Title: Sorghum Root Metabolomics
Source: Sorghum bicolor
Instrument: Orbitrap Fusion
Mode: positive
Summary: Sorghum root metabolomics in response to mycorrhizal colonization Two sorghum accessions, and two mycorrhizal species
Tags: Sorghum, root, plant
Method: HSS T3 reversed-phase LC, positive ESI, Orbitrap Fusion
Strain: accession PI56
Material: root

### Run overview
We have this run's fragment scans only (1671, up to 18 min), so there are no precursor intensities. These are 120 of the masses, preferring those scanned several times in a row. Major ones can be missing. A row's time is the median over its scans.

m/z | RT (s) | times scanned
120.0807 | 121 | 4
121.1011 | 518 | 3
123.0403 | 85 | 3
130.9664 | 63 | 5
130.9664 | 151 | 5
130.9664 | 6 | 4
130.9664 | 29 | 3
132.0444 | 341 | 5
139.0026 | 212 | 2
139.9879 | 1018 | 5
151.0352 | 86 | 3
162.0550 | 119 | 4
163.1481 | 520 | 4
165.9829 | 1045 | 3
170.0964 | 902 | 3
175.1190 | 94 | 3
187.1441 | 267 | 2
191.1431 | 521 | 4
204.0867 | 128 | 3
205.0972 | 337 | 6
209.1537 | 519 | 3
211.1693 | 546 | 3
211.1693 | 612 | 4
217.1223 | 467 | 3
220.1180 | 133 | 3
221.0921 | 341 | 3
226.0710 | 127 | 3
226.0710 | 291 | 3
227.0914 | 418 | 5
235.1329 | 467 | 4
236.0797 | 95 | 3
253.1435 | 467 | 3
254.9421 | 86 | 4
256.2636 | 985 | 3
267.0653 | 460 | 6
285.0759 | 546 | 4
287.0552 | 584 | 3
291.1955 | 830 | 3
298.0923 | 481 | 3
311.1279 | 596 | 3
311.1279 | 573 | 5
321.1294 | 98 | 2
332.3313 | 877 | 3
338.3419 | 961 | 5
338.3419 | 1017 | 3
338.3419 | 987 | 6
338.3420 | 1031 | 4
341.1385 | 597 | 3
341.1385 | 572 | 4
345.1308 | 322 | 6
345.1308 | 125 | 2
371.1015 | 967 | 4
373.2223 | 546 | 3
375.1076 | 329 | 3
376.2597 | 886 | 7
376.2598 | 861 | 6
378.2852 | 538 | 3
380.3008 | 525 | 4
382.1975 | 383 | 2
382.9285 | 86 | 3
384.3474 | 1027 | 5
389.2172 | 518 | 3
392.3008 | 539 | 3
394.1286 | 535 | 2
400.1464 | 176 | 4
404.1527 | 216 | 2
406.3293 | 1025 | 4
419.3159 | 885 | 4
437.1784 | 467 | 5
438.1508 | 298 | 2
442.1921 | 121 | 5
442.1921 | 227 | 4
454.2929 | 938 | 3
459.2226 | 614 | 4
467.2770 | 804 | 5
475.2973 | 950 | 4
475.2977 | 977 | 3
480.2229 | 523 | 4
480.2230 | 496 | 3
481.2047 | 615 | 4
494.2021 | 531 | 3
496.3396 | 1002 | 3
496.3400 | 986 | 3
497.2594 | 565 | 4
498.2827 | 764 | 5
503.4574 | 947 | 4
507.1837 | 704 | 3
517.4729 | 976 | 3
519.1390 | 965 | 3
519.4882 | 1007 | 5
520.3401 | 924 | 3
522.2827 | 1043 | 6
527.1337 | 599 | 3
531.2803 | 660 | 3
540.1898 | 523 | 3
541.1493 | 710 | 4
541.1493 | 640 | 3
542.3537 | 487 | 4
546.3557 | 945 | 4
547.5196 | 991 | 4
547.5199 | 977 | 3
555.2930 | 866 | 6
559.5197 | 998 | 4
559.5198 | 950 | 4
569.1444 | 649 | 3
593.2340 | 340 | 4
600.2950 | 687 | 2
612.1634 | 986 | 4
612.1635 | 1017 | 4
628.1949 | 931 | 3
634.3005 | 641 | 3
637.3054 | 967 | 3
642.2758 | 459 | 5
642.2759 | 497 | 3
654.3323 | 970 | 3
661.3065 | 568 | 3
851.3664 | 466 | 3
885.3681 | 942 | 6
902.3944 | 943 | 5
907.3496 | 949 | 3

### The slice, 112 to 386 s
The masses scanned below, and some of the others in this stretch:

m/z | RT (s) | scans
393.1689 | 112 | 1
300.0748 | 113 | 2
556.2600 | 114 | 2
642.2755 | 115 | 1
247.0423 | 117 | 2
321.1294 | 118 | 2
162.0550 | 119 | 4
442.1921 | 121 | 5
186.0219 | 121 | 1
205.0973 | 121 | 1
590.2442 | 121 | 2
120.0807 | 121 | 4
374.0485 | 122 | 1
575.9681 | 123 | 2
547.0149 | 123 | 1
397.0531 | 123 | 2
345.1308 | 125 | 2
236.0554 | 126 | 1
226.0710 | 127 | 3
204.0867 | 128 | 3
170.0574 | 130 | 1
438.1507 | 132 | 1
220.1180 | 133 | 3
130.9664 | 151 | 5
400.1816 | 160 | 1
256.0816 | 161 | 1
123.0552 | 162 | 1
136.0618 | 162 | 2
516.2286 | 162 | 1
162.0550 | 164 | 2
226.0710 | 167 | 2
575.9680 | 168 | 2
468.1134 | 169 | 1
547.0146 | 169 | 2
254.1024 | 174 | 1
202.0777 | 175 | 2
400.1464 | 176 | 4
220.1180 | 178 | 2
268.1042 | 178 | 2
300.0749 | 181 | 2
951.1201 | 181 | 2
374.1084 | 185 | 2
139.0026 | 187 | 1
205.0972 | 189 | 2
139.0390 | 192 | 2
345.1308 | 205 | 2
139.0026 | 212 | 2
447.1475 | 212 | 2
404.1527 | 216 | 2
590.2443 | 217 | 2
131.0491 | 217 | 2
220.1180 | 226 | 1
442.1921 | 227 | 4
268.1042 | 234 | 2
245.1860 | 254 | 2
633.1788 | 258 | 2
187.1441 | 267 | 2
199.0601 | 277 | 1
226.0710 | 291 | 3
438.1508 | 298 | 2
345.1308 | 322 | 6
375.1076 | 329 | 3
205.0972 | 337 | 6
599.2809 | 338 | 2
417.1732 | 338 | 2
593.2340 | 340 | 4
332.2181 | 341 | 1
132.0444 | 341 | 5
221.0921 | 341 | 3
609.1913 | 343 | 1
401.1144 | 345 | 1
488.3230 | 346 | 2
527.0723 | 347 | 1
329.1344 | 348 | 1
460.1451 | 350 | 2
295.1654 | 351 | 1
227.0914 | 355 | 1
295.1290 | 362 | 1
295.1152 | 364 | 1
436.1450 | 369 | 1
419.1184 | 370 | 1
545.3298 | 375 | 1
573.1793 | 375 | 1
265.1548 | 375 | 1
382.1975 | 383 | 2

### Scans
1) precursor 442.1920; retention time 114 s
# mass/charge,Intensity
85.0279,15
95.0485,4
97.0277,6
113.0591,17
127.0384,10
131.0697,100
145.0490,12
Ion formula C17H32NO12+; adduct and structure open.
Fragment ions: 85.0279 C4H5O2+ | 97.0277 C5H5O2+ | 113.0591 C6H9O2+ | 127.0384 C6H7O3+ | 131.0697 C6H11O3+ | 145.0490 C6H9O4+

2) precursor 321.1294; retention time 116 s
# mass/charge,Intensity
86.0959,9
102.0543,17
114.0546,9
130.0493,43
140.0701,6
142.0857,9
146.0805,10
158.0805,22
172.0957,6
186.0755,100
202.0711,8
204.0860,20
C12H21N2O8+; most likely C12H20N2O8 as [M+H]+. No structure assigned. Likely class: Carboxylic acids and derivatives.
Structure candidates for C12H20N2O8 [M+H]+, most likely first: 3-epi-3-hydroxy-2'-deoxymugineic acid, O=C(O)C(O)CCNC(CCN1CC(O)C1C(=O)O)C(=O)O (15%) | not listed (85%)
Fragment ions: 86.0959 C5H12N+ | 102.0543 C4H8NO2+ | 114.0546 C5H8NO2+ | 130.0493 C5H8NO3+ loss of C7H13NO5 | 140.0701 C7H10NO2+ loss of C5H11NO6 | 142.0857 C7H12NO2+ loss of C5H9NO6 | 146.0805 C6H12NO3+ loss of C6H9NO5 | 158.0805 C7H12NO3+ loss of C5H9NO5 | 172.0957 C8H14NO3+ loss of C4H7NO5 | 186.0755 C8H12NO4+ loss of C4H9NO4 | 204.0860 C8H14NO5+ loss of C4H7NO3

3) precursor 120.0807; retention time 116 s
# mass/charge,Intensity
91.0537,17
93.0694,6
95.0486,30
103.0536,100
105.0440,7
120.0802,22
Ion formula C8H10N+; adduct and structure open.
Fragment ions: 91.0537 C7H7+ loss of CH3N | 93.0694 C7H9+ loss of HCN | 103.0536 C8H7+ loss of NH3 | 120.0802 C8H10N+ (precursor)

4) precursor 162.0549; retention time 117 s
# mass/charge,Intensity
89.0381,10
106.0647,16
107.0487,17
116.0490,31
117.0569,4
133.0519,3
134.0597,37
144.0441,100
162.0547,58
C9H8NO2+; most likely C9H7NO2 as [M+H]+. No structure assigned.
Structure candidates for C9H7NO2 [M+H]+, most likely first: 2,4-Quinolinediol, Oc1cc(O)c2ccccc2n1 (13%) | 2,8-Quinolinediol, O=c1ccc2cccc(O)c2[nH]1 (6%) | quinoline-2,6-diol, Oc1ccc2nc(O)ccc2c1 (4%) | 7-hydroxy-1H-quinolin-2-one, O=c1ccc2ccc(O)cc2[nH]1 (4%) | not listed (73%)
Fragment ions: 89.0381 C7H5+ loss of C2H3NO2 | 106.0647 C7H8N+ loss of C2O2 | 107.0487 C7H7O+ loss of C2HNO | 116.0490 C8H6N+ loss of CH2O2 | 134.0597 C8H8NO+ loss of CO | 144.0441 C9H6NO+ loss of H2O | 162.0547 C9H8NO2+ (precursor)

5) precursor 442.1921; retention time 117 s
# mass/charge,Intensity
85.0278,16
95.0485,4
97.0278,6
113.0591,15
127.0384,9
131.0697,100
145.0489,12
C17H32NO12+; most likely C17H28O12 as [M+NH4]+. No structure assigned.
Fragment ions: 85.0278 C4H5O2+ | 97.0278 C5H5O2+ | 113.0591 C6H9O2+ | 127.0384 C6H7O3+ | 131.0697 C6H11O3+ | 145.0489 C6H9O4+

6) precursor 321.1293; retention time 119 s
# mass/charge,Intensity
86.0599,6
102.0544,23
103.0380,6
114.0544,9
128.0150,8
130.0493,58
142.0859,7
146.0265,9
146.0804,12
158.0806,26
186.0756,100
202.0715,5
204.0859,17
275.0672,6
C12H21N2O8+; most likely C12H20N2O8 as [M+H]+. No structure assigned. Likely class: Carboxylic acids and derivatives.
Structure candidates for C12H20N2O8 [M+H]+, most likely first: 3-epi-3-hydroxy-2'-deoxymugineic acid, O=C(O)C(O)CCNC(CCN1CC(O)C1C(=O)O)C(=O)O (14%) | not listed (86%)
Fragment ions: 86.0599 C4H8NO+ | 102.0544 C4H8NO2+ | 103.0380 C4H7O3+ | 114.0544 C5H8NO2+ | 130.0493 C5H8NO3+ loss of C7H13NO5 | 142.0859 C7H12NO2+ loss of C5H9NO6 | 146.0804 C6H12NO3+ loss of C6H9NO5 | 158.0806 C7H12NO3+ loss of C5H9NO5 | 186.0756 C8H12NO4+ loss of C4H9NO4 | 204.0859 C8H14NO5+ loss of C4H7NO3

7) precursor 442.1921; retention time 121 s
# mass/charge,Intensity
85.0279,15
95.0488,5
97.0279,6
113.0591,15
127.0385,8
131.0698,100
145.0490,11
C17H32NO12+; most likely C17H28O12 as [M+NH4]+. No structure assigned.
Fragment ions: 85.0279 C4H5O2+ | 95.0488 C6H7O+ | 97.0279 C5H5O2+ | 113.0591 C6H9O2+ | 127.0385 C6H7O3+ | 131.0698 C6H11O3+ | 145.0490 C6H9O4+

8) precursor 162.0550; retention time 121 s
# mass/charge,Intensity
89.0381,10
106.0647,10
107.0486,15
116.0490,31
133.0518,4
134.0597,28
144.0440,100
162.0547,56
Ion formula C9H8NO2+; adduct and structure open.
Fragment ions: 89.0381 C7H5+ loss of C2H3NO2 | 106.0647 C7H8N+ loss of C2O2 | 107.0486 C7H7O+ loss of C2HNO | 116.0490 C8H6N+ loss of CH2O2 | 134.0597 C8H8NO+ loss of CO | 144.0440 C9H6NO+ loss of H2O | 162.0547 C9H8NO2+ (precursor)

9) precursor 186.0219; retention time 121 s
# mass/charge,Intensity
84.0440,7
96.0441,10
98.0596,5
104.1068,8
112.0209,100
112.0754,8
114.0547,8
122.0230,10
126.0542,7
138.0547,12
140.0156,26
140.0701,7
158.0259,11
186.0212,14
Ion formula C7H8NO3S+; adduct and structure open. Likely class: Carboxylic acids and derivatives.
Structure candidates, most likely first: O=C(O)CCC(=O)NC(CS)C(=O)O as [M+H-2H2O]+ (in silico) (16%) | 2-(2,5-dioxopyrrolidin-1-yl)-3-sulfanylpropanoic acid, O=C(O)C(CS)N1C(=O)CCC1=O as [M+H-H2O]+ (4%) | not listed (80%)
Fragment ions: 84.0440 C4H6NO+ loss of C3H2O2S | 96.0441 C5H6NO+ loss of C2H2O2S | 98.0596 C5H8NO+ loss of C2O2S | 112.0209 C5H6NS+ loss of C2H2O3 | 114.0547 C5H8NO2+ loss of C2OS | 122.0230 C6H4NO2+ loss of CH4OS | 126.0542 C6H8NO2+ loss of COS | 138.0547 C7H8NO2+ loss of OS | 140.0156 C6H6NOS+ loss of CH2O2 | 158.0259 C6H8NO2S+ loss of CO | 186.0212 C7H8NO3S+ (precursor)

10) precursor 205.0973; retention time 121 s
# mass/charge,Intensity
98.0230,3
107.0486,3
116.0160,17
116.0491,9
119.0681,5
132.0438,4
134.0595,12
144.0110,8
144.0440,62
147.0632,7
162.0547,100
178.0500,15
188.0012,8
Ion formula C11H13N2O2+; adduct and structure open.
Fragment ions: 116.0491 C8H6N+ loss of C3H7NO2 | 132.0438 C8H6NO+ loss of C3H7NO | 134.0595 C8H8NO+ loss of C3H5NO | 144.0440 C9H6NO+ loss of C2H7NO | 162.0547 C9H8NO2+ loss of C2H5N

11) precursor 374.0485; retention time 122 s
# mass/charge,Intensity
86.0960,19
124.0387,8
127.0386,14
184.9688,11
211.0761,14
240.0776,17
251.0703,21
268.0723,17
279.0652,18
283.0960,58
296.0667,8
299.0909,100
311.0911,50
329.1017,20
Best ion formula, uncertain: C12H17KNO10+. Another ion of the same compound would help confirm this. Some main peaks are unassigned, so the spectrum may be mixed.

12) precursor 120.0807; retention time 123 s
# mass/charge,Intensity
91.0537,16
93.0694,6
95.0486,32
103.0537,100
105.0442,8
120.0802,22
Ion formula C8H10N+; adduct and structure open.
Fragment ions: 91.0537 C7H7+ loss of CH3N | 93.0694 C7H9+ loss of HCN | 103.0537 C8H7+ loss of NH3 | 120.0802 C8H10N+ (precursor)

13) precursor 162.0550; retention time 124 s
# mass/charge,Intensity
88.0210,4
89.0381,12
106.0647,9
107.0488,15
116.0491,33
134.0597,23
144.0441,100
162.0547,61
Ion formula C9H8NO2+; adduct and structure open.
Fragment ions: 89.0381 C7H5+ loss of C2H3NO2 | 106.0647 C7H8N+ loss of C2O2 | 107.0488 C7H7O+ loss of C2HNO | 116.0491 C8H6N+ loss of CH2O2 | 134.0597 C8H8NO+ loss of CO | 144.0441 C9H6NO+ loss of H2O | 162.0547 C9H8NO2+ (precursor)

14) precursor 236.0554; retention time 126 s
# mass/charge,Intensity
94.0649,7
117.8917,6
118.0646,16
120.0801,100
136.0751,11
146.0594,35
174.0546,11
Ion formula C11H10NO5+; adduct and structure open.
Fragment ions: 118.0646 C8H8N+ loss of C3H2O5 | 120.0801 C8H10N+ loss of C3O5 | 136.0751 C8H10NO+ loss of C3O4 | 146.0594 C9H8NO+ loss of C2H2O4 | 174.0546 C10H8NO2+ loss of CH2O3

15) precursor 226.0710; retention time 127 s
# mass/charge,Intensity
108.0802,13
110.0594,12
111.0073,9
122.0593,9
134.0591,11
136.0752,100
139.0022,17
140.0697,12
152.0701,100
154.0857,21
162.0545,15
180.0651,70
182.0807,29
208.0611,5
C10H12NO5+; most likely C10H11NO5 as [M+H]+. No structure assigned.
Fragment ions: 108.0802 C7H10N+ loss of C3H2O5 | 110.0594 C6H8NO+ loss of C4H4O4 | 111.0073 C5H3O3+ loss of C5H9NO2 | 122.0593 C7H8NO+ loss of C3H4O4 | 134.0591 C8H8NO+ loss of C2H4O4 | 136.0752 C8H10NO+ loss of C2H2O4 | 140.0697 C7H10NO2+ loss of C3H2O3 | 152.0701 C8H10NO2+ loss of C2H2O3 | 154.0857 C8H12NO2+ loss of C2O3 | 162.0545 C9H8NO2+ loss of CH2O2 + H2O | 180.0651 C9H10NO3+ loss of CH2O2 | 182.0807 C9H12NO3+ loss of CO2

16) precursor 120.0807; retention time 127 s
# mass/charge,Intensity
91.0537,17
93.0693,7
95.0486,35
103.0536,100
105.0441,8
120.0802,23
Ion formula C8H10N+; adduct and structure open.
Fragment ions: 91.0537 C7H7+ loss of CH3N | 93.0693 C7H9+ loss of HCN | 103.0536 C8H7+ loss of NH3 | 120.0802 C8H10N+ (precursor)

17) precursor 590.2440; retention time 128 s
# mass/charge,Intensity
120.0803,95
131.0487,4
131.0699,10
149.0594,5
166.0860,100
Ion formula C26H40NO14+; adduct and structure open. Likely class: Carboxylic acids and derivatives.
Fragment ions: 120.0803 C8H10N+ | 131.0699 C6H11O3+ | 149.0594 C9H9O2+ | 166.0860 C9H12NO2+

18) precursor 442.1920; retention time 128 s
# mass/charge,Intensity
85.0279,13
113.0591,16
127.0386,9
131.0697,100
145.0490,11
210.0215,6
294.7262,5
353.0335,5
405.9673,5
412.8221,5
C17H32NO12+; most likely C17H28O12 as [M+NH4]+. No structure assigned.
Fragment ions: 85.0279 C4H5O2+ | 113.0591 C6H9O2+ | 127.0386 C6H7O3+ | 131.0697 C6H11O3+ | 145.0490 C6H9O4+

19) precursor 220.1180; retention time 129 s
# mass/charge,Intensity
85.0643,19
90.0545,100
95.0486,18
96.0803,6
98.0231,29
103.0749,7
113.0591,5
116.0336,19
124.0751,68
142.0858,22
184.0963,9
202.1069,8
pantothenic acid, C9H17NO5, [M+H]+, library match (level 2). SMILES C(=O)(NCCC(=O)O)C(O)C(C)(C)CO. Class: Organic oxygen compounds > Organooxygen compounds.
Fragment ions: 85.0643 C5H9O+ loss of C4H9NO4 | 90.0545 C3H8NO2+ loss of C6H10O3 | 95.0486 C6H7O+ | 98.0231 C4H4NO2+ | 116.0336 C4H6NO3+ from *C(=O)NCCC(=O)O | 124.0751 C7H10NO+ | 142.0858 C7H12NO2+ loss of C2H6O3 | 184.0963 C9H14NO3+ loss of 2 H2O | 202.1069 C9H16NO4+ loss of H2O

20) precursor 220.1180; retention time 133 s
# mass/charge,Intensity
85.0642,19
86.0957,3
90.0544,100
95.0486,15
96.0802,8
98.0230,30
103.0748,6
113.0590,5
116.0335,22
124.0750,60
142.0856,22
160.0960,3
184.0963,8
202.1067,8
C9H18NO5+; most likely C9H17NO5 as [M+H]+. No structure assigned.
Structure candidates for C9H17NO5 [M+H]+, most likely first: pantothenic acid, CC(C)(CO)C(O)C(=O)NCCC(=O)O (42%) | not listed (58%)
Fragment ions: 85.0642 C5H9O+ loss of C4H9NO4 | 90.0544 C3H8NO2+ loss of C6H10O3 | 95.0486 C6H7O+ | 96.0802 C6H10N+ loss of C3H8O5 | 98.0230 C4H4NO2+ | 103.0748 C5H11O2+ loss of C4H7NO3 | 113.0590 C6H9O2+ loss of C3H9NO3 | 116.0335 C4H6NO3+ loss of C5H12O2 | 124.0750 C7H10NO+ | 142.0856 C7H12NO2+ loss of C2H6O3 | 184.0963 C9H14NO3+ loss of 2 H2O | 202.1067 C9H16NO4+ loss of H2O

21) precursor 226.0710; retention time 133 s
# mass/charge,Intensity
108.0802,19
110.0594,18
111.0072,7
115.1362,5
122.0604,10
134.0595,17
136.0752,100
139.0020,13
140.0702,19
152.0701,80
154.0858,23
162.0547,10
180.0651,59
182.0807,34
C10H12NO5+; most likely C10H11NO5 as [M+H]+. No structure assigned.
Fragment ions: 108.0802 C7H10N+ loss of C3H2O5 | 110.0594 C6H8NO+ loss of C4H4O4 | 111.0072 C5H3O3+ loss of C5H9NO2 | 122.0604 C7H8NO+ loss of C3H4O4 | 134.0595 C8H8NO+ loss of C2H4O4 | 136.0752 C8H10NO+ loss of C2H2O4 | 140.0702 C7H10NO2+ loss of C3H2O3 | 152.0701 C8H10NO2+ loss of C2H2O3 | 154.0858 C8H12NO2+ loss of C2O3 | 162.0547 C9H8NO2+ loss of CH2O2 + H2O | 180.0651 C9H10NO3+ loss of CH2O2 | 182.0807 C9H12NO3+ loss of CO2

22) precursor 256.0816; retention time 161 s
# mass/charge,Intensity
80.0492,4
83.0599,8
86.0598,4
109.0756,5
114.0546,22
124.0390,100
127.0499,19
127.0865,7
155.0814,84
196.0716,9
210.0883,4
Tentatively ribosylnicotinic acid, O=C([O-])c1ccc[n+](C2OC(CO)C(O)C2O)c1 (C11H13NO6, [M+H]+).
Structure candidates for C11H13NO6 [M+H]+, most likely first: ribosylnicotinic acid, O=C([O-])c1ccc[n+](C2OC(CO)C(O)C2O)c1 (68%) | O=C([O-])c1ccc[n+](C2OCC(O)C(O)C2O)c1 (6%) | not listed (26%)
Fragment ions: 114.0546 C5H8NO2+ loss of C6H6O4 | 124.0390 C6H6NO2+ loss of C5H8O4

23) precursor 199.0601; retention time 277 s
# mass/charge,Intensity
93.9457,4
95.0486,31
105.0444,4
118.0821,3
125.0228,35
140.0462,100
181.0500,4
Likely Syringic acid, COc1cc(C(=O)O)cc(OC)c1O (C9H10O5, [M+H]+). Likely class: Benzene and substituted derivatives.
Structure candidates for C9H10O5 [M+H]+, most likely first: Syringic acid, COc1cc(C(=O)O)cc(OC)c1O (75%) | not listed (25%)
Fragment ions: 95.0486 C6H7O+ loss of C3H4O4 | 125.0228 C6H5O3+ loss of C3H6O2 | 140.0462 C7H8O3+•

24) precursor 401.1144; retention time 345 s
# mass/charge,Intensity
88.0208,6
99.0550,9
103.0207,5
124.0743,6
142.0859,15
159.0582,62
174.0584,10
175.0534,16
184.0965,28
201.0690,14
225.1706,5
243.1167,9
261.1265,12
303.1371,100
Ion formula C13H26N2O8PS+; adduct and structure open. Likely class: Carboxylic acids and derivatives.
Fragment ions: 88.0208 C3H6NS+ | 99.0550 C4H7N2O+ | 103.0207 C4H7OS+ | 124.0743 C7H10NO+ | 142.0859 C7H12NO2+ | 159.0582 C6H11N2OS+ | 175.0534 C6H11N2O2S+ | 184.0965 C9H14NO3+ | 261.1265 C11H21N2O3S+ loss of C2H5O5P

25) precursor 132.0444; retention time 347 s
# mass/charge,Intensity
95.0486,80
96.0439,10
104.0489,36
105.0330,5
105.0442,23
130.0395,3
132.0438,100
Best ion formula, uncertain: C8H6NO+. May be an in-source fragment.

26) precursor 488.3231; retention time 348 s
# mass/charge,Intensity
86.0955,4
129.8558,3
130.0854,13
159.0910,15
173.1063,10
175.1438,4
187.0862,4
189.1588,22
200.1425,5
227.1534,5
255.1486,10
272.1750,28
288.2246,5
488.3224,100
Small ions: 173.1063 C11H13N2+, 159.0910 C10H11N2+, 130.0854 C6H12NO2+. Tentative formulas, best first: C26H42N5O4+, score 0.23. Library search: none.

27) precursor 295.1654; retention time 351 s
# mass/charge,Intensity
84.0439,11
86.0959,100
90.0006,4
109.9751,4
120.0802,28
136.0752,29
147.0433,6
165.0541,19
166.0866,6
[M+H]+ of C15H22N2O4; a weak lead is H-Leu-Tyr-OH, CC(C)CC(N)C(=O)NC(Cc1ccc(O)cc1)C(=O)O or something close to it. Likely class: Carboxylic acids and derivatives.
Fragment ions: 84.0439 C4H6NO+ | 86.0959 C5H12N+ | 120.0802 C8H10N+ loss of C7H13NO4 | 136.0752 C8H10NO+ loss of C7H13NO3 | 147.0433 C9H7O2+ loss of C6H16N2O2 | 165.0541 C9H9O3+ loss of C6H14N2O

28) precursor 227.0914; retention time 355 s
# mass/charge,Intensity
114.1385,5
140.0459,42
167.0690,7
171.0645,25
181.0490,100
[M+H]+ of C11H14O5; a weak lead is COc1cc(C(=O)CCO)cc(OC)c1O or something close to it. Likely class: Organooxygen compounds.
Structure candidates for C11H14O5 [M+H]+, most likely first: COc1cc(C(=O)CCO)cc(OC)c1O (30%) | 3-hydroxy-1-(3-hydroxy-4,5-dimethoxyphenyl)propan-1-one, COc1cc(C(=O)CCO)cc(O)c1OC (4%) | not listed (66%)
Fragment ions: 140.0459 C7H8O3+• | 167.0690 C9H11O3+ loss of C2H4O2 | 171.0645 C8H11O4+ loss of C3H4O | 181.0490 C9H9O4+ loss of C2H6O

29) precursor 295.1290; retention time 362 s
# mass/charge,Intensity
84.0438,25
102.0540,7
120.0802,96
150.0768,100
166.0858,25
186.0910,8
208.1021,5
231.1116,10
Likely Glutamylphenylalanine, NC(CCC(=O)NC(Cc1ccccc1)C(=O)O)C(=O)O (C14H18N2O5, [M+H]+). Likely class: Carboxylic acids and derivatives.
Structure candidates for C14H18N2O5 [M+H]+, most likely first: Glutamylphenylalanine, NC(CCC(=O)NC(Cc1ccccc1)C(=O)O)C(=O)O (74%) | not listed (26%)
Fragment ions: 84.0438 C4H6NO+ | 102.0540 C4H8NO2+ from *CCC(N)C(=O)O | 120.0802 C8H10N+ phenylalanine immonium | 166.0858 C9H12NO2+ from *NC(Cc1ccccc1)C(=O)O | 186.0910 C12H12NO+ loss of C2H7NO4 | 231.1116 C13H15N2O2+ loss of CH2O2 + H2O

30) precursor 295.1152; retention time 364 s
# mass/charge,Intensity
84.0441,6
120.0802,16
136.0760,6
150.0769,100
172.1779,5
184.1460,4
Best ion formula, uncertain: C11H15N6O4+.
Structure candidates for C11H14N6O4 [M+H]+, most likely first: CNc1ncnc2c1ncn2C1OC(C(=O)O)C(N)C1O (17%) | CC(O)C(NC(=O)N(C)c1ncnc2nc[nH]c12)C(=O)O (4%) | not listed (79%)
Fragment ions: 84.0441 C4H6NO+ | 120.0802 C8H10N+ loss of C3H5N5O4 | 136.0760 C8H10NO+ loss of C3H5N5O3 | 150.0769 C6H8N5+ loss of C5H7NO4

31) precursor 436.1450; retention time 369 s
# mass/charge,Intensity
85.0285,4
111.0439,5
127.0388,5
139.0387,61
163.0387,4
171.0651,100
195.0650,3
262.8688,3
C17H26NO12+; most likely C17H22O12 as [M+NH4]+. No structure assigned.
Structure candidates for C17H22O12 [M+NH4]+, most likely first: COc1cc(OC2OC(COC(=O)CC(=O)O)C(O)C(O)C2O)cc(OC)c1O (in silico) (15%) | COc1cc(O)cc(OC)c1OC1OC(COC(=O)CC(=O)O)C(O)C(O)C1O (in silico) (6%) | not listed (79%)
Fragment ions: 85.0285 C4H5O2+ | 111.0439 C6H7O2+ | 127.0388 C6H7O3+ | 139.0387 C7H7O3+ | 163.0387 C9H7O3+ | 171.0651 C8H11O4+

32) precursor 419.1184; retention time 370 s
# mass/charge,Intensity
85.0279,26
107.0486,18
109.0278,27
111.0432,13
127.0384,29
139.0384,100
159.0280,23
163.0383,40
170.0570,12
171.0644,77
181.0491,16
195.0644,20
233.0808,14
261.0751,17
Elutes with scan 31, and together they fit one molecule, C17H22O12, as [M+NH4]+ there and [M+H]+ here. So this ion is probably C17H23O12+.
Structure candidates for C17H22O12 [M+H]+, most likely first: COc1cc(OC2OC(COC(=O)CC(=O)O)C(O)C(O)C2O)cc(OC)c1O (in silico) (15%) | not listed (85%)
Fragment ions: 85.0279 C4H5O2+ | 107.0486 C7H7O+ | 109.0278 C6H5O2+ | 111.0432 C6H7O2+ | 127.0384 C6H7O3+ | 139.0384 C7H7O3+ | 159.0280 C6H7O5+ | 163.0383 C9H7O3+ | 170.0570 C8H10O4+• | 171.0644 C8H11O4+ | 181.0491 C9H9O4+ | 195.0644 C10H11O4+ | 261.0751 C14H13O5+

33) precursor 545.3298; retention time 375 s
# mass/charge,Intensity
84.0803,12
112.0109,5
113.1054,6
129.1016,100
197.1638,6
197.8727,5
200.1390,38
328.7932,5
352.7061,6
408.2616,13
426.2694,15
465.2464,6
C24H45N6O8+; most likely C24H44N6O8 as [M+H]+. No structure assigned. Likely class: Carboxylic acids and derivatives.
Fragment ions: 84.0803 C5H10N+ | 129.1016 C6H13N2O+ | 197.1638 C11H21N2O+ | 200.1390 C9H18N3O2+ | 408.2616 C23H32N6O+• | 426.2694 C20H36N5O5+ loss of C4H9NO3

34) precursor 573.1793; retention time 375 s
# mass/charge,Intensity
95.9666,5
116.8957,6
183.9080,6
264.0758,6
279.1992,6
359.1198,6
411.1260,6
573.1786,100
Best ion formula, uncertain: C23H34NaO15+. This scan alone may not settle the call.

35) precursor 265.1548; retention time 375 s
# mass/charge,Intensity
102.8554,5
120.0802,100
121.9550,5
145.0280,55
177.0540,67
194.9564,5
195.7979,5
Feruloylputrescine, COc1cc(C=CC(=O)NCCCCN)ccc1O; C14H20N2O3, [M+H]+. No standard was run. Likely class: Cinnamic acids and derivatives.
Structure candidates for C14H20N2O3 [M+H]+, most likely first: Feruloylputrescine, COc1cc(C=CC(=O)NCCCCN)ccc1O (97%) | not listed (3%)
Fragment ions: 120.0802 C8H10N+ loss of C6H11NO3 | 145.0280 C9H5O2+ | 177.0540 C10H9O3+ feruloyl acylium

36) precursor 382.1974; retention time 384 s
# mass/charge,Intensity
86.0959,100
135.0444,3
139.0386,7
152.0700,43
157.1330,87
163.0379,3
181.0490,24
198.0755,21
C18H28N3O6+; most likely C18H27N3O6 as [M+H]+. No structure assigned.
Fragment ions: 86.0959 C5H12N+ | 139.0386 C7H7O3+ | 152.0700 C8H10NO2+ | 157.1330 C8H17N2O+ | 181.0490 C9H9O4+ | 198.0755 C9H12NO4+ loss of C9H16N2O2

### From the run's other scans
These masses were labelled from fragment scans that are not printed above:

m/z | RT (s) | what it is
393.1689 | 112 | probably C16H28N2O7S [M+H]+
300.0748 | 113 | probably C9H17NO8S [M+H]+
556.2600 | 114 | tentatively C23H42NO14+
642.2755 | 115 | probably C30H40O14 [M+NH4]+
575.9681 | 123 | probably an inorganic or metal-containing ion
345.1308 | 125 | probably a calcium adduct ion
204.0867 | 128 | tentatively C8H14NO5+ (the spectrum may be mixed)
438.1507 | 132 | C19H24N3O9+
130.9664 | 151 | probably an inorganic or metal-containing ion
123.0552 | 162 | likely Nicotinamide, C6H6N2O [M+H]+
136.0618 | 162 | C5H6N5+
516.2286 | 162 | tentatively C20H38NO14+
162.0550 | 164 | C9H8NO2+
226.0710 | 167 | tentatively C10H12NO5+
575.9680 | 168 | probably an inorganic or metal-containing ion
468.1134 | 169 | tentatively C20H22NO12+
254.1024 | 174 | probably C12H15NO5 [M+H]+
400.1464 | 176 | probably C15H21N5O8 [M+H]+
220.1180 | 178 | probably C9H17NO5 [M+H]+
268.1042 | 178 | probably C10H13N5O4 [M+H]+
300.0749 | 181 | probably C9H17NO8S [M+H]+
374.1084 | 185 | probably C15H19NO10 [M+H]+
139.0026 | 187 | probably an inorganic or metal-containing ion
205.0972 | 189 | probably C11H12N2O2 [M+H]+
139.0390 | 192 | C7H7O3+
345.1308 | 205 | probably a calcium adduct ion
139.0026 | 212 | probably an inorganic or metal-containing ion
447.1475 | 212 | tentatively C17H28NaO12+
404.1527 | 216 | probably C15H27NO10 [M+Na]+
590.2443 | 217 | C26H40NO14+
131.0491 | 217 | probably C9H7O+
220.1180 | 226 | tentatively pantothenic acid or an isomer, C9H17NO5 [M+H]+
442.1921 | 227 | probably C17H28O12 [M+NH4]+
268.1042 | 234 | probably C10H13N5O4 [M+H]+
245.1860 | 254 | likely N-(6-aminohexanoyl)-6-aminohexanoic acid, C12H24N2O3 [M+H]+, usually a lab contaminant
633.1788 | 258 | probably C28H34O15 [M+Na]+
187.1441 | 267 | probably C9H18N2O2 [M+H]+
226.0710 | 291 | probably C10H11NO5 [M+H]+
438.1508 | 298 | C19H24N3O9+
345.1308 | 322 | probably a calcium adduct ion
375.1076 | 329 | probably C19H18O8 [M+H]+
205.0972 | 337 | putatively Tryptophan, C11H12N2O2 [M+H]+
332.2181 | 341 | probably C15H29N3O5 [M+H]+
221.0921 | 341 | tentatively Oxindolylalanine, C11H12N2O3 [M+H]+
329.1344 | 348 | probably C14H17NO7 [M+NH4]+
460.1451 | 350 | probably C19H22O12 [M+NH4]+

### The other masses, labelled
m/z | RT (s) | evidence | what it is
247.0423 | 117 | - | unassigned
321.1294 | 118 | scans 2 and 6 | probably C12H20N2O8 [M+H]+
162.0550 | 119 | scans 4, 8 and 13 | probably C9H7NO2 [M+H]+
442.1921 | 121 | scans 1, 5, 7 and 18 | probably C17H28O12 [M+NH4]+
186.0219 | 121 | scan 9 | C7H8NO3S+
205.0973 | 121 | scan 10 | C11H13N2O2+
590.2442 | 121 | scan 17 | C26H40NO14+
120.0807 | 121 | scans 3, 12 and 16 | C8H10N+
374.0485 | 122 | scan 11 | tentatively C12H17KNO10+ (the spectrum may be mixed)
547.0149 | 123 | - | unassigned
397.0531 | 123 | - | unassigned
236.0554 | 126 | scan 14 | C11H10NO5+
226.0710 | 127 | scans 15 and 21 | probably C10H11NO5 [M+H]+
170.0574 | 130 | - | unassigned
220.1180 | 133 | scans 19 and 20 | putatively pantothenic acid, C9H17NO5 [M+H]+
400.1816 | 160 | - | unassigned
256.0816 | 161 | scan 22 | tentatively ribosylnicotinic acid, C11H13NO6 [M+H]+
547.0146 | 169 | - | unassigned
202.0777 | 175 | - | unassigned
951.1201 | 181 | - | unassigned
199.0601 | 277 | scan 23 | likely Syringic acid, C9H10O5 [M+H]+
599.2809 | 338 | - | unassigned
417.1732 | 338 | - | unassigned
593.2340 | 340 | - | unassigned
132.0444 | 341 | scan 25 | tentatively C8H6NO+
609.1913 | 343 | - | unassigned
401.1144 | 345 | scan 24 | C13H26N2O8PS+
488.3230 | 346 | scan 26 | unassigned
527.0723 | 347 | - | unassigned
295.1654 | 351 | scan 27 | tentatively H-Leu-Tyr-OH or an isomer, C15H22N2O4 [M+H]+
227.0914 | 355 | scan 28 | tentatively COc1cc(C(=O)CCO)cc(OC)c1O or an isomer, C11H14O5 [M+H]+
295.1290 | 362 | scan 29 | likely Glutamylphenylalanine, C14H18N2O5 [M+H]+
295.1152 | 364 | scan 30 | tentatively C11H15N6O4+
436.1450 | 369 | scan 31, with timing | probably [M+NH4]+ of the molecule that gives 419.1184 (C17H22O12)
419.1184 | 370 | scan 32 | probably C17H22O12 [M+H]+
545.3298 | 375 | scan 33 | probably C24H44N6O8 [M+H]+
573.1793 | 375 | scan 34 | tentatively C23H34NaO15+
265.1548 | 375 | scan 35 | Feruloylputrescine, C14H20N2O3 [M+H]+
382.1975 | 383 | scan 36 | probably C18H27N3O6 [M+H]+

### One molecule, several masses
- At 370 s, 2 masses probably come from one molecule, C17H22O12: 419.1184 [M+H]+ and 436.1450 [M+NH4]+.